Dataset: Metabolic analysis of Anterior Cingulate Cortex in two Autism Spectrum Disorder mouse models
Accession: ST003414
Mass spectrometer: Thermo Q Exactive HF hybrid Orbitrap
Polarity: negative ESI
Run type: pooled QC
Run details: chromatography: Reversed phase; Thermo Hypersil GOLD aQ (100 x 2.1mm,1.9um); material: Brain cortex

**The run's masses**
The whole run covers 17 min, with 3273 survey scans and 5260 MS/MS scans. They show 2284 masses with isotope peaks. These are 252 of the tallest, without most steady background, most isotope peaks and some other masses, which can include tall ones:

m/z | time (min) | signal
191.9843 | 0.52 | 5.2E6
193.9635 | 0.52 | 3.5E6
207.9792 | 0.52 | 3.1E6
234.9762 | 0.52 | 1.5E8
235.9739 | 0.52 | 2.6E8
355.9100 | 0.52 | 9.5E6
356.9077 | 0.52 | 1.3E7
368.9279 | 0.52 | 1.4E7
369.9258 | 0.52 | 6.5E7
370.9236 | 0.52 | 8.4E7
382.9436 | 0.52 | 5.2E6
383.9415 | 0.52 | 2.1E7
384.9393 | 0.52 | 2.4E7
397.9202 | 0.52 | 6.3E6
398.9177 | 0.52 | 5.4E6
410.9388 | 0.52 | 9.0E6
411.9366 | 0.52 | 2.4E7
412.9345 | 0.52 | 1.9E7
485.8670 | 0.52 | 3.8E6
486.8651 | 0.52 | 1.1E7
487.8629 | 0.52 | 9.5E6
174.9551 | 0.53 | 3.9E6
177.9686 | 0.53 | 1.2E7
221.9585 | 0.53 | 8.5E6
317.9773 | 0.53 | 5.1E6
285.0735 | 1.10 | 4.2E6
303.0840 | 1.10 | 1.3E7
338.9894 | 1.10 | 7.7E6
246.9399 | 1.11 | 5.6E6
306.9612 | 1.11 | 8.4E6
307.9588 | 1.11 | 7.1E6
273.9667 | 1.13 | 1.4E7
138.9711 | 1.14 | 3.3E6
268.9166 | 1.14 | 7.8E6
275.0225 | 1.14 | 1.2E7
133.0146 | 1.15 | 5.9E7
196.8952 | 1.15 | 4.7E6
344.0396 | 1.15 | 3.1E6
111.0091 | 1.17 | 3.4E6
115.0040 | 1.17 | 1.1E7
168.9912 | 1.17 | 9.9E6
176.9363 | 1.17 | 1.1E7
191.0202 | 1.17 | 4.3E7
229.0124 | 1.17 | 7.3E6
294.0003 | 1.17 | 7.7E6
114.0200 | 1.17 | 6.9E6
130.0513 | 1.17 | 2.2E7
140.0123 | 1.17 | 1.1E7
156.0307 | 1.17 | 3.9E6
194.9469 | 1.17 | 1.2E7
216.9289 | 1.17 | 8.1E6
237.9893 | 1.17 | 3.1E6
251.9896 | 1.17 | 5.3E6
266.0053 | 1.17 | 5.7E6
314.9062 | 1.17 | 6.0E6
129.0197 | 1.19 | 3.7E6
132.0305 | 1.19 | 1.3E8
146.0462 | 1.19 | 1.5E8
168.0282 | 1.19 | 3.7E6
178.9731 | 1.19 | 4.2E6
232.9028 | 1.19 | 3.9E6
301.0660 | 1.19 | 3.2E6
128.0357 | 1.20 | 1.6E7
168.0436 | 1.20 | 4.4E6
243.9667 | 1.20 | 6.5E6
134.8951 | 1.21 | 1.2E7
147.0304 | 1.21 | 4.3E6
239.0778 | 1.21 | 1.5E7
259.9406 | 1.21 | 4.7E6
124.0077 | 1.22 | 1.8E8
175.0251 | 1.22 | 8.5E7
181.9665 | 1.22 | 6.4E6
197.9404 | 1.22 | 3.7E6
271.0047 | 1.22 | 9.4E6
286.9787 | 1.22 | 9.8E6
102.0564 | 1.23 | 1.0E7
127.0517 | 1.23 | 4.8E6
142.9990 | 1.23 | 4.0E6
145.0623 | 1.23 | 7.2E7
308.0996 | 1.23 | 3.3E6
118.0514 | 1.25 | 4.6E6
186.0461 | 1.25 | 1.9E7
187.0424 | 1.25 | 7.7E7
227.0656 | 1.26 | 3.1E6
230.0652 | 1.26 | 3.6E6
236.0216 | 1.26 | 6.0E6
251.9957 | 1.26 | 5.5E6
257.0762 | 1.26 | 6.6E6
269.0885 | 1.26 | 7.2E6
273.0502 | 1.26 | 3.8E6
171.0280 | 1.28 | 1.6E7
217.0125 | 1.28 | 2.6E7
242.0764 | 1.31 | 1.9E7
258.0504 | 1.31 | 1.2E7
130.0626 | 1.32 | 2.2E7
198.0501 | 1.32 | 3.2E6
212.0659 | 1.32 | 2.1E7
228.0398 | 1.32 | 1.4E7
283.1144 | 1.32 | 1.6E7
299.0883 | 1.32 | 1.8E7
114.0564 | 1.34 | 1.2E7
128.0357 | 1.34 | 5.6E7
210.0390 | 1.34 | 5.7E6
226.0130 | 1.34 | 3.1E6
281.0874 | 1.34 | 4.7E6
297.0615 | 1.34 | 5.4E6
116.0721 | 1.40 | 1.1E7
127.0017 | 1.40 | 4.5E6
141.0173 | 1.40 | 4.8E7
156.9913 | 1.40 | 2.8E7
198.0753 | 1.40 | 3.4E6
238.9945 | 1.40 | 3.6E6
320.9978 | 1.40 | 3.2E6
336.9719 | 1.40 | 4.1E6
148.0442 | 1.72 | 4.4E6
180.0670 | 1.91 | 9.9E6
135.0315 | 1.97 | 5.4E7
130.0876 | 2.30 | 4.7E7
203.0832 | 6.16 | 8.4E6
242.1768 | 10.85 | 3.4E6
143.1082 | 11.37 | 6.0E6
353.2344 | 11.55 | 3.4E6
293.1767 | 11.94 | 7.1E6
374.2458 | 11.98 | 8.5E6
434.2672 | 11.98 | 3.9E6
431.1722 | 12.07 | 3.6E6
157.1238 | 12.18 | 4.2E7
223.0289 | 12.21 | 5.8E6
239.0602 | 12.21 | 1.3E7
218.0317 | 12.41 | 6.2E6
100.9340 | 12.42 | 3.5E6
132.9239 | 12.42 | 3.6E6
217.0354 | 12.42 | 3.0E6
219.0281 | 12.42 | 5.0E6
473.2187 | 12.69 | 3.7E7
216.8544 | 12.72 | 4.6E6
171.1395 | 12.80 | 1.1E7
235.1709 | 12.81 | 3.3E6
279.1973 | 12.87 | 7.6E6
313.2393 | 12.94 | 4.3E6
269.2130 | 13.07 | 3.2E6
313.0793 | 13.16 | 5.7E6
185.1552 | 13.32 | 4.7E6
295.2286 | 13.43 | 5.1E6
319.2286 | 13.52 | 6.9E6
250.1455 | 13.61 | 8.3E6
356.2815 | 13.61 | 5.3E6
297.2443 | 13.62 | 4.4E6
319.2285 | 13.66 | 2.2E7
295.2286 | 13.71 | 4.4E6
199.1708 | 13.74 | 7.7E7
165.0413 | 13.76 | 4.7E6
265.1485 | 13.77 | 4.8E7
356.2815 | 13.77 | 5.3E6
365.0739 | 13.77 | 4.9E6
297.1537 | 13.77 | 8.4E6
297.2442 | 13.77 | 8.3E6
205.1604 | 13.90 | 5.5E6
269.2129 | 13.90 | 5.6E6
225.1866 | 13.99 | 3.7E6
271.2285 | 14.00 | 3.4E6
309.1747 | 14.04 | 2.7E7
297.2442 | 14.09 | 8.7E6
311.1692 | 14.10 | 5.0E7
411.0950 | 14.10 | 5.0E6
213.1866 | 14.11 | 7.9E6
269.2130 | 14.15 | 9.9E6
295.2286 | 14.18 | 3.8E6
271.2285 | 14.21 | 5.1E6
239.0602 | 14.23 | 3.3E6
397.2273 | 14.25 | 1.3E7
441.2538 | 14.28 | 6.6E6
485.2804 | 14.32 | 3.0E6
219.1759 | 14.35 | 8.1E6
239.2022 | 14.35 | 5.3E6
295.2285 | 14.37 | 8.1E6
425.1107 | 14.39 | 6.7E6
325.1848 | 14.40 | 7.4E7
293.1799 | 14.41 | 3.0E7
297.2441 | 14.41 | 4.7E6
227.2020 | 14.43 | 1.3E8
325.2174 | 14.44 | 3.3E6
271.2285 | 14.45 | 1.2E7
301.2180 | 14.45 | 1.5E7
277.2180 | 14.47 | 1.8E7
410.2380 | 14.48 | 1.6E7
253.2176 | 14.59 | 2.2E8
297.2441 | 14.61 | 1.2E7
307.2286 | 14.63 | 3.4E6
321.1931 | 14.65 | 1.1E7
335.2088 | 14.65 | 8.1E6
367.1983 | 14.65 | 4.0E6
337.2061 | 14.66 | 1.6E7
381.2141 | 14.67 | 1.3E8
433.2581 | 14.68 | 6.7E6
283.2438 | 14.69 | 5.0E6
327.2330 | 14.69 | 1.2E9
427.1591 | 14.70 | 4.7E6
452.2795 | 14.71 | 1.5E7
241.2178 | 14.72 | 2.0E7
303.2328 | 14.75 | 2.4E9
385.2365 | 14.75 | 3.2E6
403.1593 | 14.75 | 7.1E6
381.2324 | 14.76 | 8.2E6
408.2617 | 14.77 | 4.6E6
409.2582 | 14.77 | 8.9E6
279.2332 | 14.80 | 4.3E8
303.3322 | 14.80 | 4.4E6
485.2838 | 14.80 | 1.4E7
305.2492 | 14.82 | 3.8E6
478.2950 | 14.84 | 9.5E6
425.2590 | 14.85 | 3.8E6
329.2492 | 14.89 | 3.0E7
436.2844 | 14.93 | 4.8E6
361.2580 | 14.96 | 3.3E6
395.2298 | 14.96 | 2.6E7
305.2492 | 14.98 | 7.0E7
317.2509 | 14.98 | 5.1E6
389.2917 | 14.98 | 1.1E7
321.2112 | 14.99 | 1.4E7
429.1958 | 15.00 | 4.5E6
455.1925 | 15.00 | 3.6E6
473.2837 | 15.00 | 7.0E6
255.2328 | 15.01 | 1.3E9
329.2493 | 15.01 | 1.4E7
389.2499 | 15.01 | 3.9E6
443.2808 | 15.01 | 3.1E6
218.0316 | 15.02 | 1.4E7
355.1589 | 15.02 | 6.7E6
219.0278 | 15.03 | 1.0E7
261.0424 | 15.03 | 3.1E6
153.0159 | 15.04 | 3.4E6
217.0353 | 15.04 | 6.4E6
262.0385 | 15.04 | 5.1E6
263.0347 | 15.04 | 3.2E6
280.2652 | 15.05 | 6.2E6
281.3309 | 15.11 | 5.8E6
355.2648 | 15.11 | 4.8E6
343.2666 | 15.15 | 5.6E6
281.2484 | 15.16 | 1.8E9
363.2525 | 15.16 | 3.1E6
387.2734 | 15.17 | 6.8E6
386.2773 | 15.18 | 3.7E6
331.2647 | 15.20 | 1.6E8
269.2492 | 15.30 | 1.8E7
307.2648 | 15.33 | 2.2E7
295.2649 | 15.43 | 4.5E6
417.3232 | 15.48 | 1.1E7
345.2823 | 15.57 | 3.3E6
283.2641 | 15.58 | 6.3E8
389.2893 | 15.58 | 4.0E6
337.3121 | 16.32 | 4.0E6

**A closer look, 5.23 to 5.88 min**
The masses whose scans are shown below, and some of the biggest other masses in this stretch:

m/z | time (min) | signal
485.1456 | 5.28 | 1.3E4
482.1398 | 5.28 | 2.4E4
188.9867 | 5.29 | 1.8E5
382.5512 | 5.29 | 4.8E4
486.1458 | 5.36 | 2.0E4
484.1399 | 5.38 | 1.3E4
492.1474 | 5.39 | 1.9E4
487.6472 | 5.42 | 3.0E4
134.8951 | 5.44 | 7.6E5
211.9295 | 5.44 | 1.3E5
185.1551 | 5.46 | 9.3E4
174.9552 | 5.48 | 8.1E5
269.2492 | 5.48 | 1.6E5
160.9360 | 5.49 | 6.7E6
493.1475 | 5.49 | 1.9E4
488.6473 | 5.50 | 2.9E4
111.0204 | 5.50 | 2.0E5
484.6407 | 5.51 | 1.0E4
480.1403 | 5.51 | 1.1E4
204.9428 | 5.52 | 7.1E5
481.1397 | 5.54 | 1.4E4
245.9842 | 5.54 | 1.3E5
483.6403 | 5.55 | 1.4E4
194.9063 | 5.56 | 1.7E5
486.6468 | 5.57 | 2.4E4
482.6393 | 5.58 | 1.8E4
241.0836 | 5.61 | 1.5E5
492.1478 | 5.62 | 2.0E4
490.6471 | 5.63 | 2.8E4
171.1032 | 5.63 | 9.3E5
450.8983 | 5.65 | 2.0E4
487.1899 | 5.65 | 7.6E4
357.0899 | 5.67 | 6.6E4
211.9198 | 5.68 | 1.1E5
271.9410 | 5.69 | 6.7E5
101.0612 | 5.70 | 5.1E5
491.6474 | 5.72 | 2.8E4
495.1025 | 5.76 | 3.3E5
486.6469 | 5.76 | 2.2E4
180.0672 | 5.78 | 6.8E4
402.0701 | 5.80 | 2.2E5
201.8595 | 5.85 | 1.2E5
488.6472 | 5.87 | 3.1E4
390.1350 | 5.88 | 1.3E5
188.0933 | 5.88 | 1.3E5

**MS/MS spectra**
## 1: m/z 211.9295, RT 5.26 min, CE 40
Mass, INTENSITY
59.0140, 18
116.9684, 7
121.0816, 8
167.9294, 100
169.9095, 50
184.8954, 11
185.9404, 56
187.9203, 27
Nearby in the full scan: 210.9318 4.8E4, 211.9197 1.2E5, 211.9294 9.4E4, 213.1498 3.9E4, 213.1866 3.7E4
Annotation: Reads as inorganic or metal-containing ion. The spectrum may be mixed.

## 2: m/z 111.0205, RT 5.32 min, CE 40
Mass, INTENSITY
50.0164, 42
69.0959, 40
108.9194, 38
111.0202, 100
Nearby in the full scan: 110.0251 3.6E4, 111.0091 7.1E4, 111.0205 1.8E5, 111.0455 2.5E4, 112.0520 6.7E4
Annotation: Best ion formula, uncertain: C4H3N2O2-.

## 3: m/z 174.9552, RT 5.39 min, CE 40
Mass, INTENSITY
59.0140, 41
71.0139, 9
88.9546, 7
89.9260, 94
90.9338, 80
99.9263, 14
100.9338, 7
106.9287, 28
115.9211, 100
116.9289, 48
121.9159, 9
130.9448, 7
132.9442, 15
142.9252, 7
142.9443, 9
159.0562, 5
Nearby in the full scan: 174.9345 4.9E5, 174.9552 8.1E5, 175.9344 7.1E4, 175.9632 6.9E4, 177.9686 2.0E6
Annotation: Reads as inorganic or metal-containing ion.

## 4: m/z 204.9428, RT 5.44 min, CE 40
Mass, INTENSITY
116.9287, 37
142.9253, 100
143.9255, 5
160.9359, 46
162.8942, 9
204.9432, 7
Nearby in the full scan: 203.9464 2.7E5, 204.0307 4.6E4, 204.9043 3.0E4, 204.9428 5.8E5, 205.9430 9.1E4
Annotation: Reads as inorganic or metal-containing ion.

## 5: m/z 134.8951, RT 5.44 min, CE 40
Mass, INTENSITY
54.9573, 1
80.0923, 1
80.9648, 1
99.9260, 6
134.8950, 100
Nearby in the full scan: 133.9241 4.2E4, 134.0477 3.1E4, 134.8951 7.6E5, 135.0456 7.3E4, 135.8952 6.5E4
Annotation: Reads as inorganic or metal-containing ion.

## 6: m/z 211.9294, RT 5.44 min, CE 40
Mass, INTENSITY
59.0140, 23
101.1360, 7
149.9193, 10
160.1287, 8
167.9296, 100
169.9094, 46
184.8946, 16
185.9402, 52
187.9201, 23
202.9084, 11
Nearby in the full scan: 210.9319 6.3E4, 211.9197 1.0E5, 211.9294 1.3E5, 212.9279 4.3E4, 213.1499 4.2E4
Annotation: Reads as inorganic or metal-containing ion.

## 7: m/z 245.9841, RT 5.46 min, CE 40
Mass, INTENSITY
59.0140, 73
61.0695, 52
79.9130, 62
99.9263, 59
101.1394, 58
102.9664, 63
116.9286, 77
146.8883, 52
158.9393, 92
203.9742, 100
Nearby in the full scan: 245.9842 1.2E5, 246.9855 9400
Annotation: Reads as inorganic or metal-containing ion.

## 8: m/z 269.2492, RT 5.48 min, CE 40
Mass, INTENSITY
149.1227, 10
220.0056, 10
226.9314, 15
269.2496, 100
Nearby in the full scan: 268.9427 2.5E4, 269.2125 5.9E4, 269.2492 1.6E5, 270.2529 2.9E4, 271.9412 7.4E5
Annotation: Ion formula C17H33O2-; adduct and structure open.

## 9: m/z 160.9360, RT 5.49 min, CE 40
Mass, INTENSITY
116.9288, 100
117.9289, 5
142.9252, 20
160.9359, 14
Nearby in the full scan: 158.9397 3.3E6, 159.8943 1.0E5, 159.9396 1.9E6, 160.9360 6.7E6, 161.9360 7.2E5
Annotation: Reads as inorganic or metal-containing ion.

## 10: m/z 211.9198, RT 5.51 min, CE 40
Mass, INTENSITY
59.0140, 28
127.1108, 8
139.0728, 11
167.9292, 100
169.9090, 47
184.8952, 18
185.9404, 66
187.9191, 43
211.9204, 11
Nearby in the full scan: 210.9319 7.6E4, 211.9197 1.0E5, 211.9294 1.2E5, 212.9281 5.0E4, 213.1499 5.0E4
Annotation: Reads as inorganic or metal-containing ion. The spectrum may be mixed.

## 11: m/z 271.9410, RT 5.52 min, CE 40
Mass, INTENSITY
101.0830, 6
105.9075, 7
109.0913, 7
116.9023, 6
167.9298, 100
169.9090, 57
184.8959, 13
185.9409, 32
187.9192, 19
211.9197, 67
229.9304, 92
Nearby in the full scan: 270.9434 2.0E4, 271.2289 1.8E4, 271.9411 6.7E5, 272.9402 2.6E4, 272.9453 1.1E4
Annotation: Reads as inorganic or metal-containing ion.

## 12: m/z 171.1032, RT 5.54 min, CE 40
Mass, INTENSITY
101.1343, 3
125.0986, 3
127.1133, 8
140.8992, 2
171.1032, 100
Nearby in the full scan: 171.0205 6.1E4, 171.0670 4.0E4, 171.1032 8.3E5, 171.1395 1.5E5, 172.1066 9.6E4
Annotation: Ion formula C9H15O3-; adduct and structure open.

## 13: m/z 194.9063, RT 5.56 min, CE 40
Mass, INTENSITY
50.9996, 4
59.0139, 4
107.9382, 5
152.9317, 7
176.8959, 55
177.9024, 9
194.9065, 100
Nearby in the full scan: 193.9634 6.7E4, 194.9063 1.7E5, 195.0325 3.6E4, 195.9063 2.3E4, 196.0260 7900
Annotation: Reads as inorganic or metal-containing ion.

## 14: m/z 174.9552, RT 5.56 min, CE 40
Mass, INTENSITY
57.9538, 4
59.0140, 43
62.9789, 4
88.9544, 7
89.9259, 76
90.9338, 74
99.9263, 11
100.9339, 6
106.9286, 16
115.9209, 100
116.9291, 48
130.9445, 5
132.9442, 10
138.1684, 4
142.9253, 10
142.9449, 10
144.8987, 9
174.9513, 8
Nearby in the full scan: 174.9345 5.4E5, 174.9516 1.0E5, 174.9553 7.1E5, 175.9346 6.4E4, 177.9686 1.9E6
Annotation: Reads as inorganic or metal-containing ion.

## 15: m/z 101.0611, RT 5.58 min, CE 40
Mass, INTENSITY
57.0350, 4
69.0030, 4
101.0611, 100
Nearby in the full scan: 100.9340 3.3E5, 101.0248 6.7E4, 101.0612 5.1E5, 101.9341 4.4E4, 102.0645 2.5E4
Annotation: Ion C5H9O2-, likely [M-H]- of C5H10O2; structure open. This scan alone may not settle the call.
Peak formulas, by exact mass:
m/z 57.0350 C3H5O- (C2H4O lost)
m/z 101.0611 C5H9O2- precursor
Chance of each structure for C5H10O2 [M-H]-:
isovalerate, CC(C)CC(=O)O: 29%
2-methylbutanoate, CCC(C)C(=O)O: 9%
none of these: 62%

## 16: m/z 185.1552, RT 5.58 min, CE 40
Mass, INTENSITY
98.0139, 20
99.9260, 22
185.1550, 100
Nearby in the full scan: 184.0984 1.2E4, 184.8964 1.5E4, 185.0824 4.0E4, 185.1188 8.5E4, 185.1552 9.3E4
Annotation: Ion formula C11H21O2-; adduct and structure open. This scan alone may not settle the call. The spectrum may be mixed.

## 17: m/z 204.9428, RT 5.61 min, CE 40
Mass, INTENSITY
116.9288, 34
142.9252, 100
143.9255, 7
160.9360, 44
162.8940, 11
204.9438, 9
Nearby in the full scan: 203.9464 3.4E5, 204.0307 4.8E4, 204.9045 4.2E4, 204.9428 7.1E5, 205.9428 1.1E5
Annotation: Reads as inorganic or metal-containing ion.

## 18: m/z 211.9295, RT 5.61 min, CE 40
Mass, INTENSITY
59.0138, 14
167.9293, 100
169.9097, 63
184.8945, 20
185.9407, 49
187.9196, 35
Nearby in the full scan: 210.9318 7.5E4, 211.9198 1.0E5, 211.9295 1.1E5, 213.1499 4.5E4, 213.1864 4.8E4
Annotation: Reads as inorganic or metal-containing ion. The spectrum may be mixed.

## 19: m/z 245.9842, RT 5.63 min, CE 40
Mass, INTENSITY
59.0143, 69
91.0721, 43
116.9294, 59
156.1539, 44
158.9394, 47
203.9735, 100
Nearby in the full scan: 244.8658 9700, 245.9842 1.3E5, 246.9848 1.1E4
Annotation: Reads as inorganic or metal-containing ion.

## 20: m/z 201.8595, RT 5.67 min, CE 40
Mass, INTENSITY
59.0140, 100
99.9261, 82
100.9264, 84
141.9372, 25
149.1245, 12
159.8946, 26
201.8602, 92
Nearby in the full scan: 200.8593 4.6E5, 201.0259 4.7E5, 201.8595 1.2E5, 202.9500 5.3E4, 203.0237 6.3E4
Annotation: Reads as inorganic or metal-containing ion. The spectrum may be mixed.

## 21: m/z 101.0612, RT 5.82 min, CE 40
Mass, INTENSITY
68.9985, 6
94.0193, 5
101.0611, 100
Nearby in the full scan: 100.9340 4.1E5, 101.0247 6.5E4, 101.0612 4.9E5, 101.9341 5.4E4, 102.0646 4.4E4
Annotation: Best ion formula, uncertain: C5H9O2-. This scan alone may not settle the call. The spectrum may be mixed.

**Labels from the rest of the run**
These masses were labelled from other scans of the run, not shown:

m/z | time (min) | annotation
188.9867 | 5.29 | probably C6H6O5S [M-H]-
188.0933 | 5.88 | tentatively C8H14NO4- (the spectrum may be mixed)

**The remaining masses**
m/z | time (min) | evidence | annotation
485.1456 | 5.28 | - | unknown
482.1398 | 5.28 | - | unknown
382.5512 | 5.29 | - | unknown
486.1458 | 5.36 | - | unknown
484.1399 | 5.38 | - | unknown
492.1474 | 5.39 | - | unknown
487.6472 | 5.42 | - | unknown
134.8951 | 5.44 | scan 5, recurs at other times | probably an inorganic or metal-containing ion (perhaps background, or a peak's tail)
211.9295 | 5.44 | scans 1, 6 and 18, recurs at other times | probably an inorganic or metal-containing ion (perhaps background, or a peak's tail)
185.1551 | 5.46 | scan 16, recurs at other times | probably C11H21O2- (the spectrum may be mixed) (perhaps background, or a peak's tail)
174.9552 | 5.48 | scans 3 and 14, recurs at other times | probably an inorganic or metal-containing ion (perhaps background, or a peak's tail)
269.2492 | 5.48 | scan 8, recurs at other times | probably C17H33O2- (perhaps background, or a peak's tail)
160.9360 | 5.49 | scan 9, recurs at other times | probably an inorganic or metal-containing ion (perhaps background, or a peak's tail)
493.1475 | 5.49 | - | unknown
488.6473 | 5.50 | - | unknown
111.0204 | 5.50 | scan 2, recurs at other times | tentatively C4H3N2O2- (perhaps background, or a peak's tail)
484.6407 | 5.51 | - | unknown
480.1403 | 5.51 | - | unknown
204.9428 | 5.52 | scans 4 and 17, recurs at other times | probably an inorganic or metal-containing ion (perhaps background, or a peak's tail)
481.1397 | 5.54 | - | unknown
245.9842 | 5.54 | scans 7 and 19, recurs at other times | probably an inorganic or metal-containing ion (perhaps background, or a peak's tail)
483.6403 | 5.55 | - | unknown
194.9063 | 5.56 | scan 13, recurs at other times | probably an inorganic or metal-containing ion (perhaps background, or a peak's tail)
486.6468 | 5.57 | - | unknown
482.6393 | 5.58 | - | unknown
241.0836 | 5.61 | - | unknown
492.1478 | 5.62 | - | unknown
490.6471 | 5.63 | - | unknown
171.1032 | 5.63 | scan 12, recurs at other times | probably C9H15O3- (perhaps background, or a peak's tail)
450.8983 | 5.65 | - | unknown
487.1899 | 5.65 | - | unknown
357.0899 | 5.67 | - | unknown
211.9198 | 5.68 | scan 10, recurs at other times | probably an inorganic or metal-containing ion (perhaps background, or a peak's tail)
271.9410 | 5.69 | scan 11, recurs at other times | probably an inorganic or metal-containing ion (perhaps background, or a peak's tail)
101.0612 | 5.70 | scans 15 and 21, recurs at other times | probably C5H10O2 [M-H]- (perhaps background, or a peak's tail)
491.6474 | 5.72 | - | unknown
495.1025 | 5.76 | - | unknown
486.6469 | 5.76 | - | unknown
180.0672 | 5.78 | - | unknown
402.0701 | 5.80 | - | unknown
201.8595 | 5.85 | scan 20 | probably an inorganic or metal-containing ion
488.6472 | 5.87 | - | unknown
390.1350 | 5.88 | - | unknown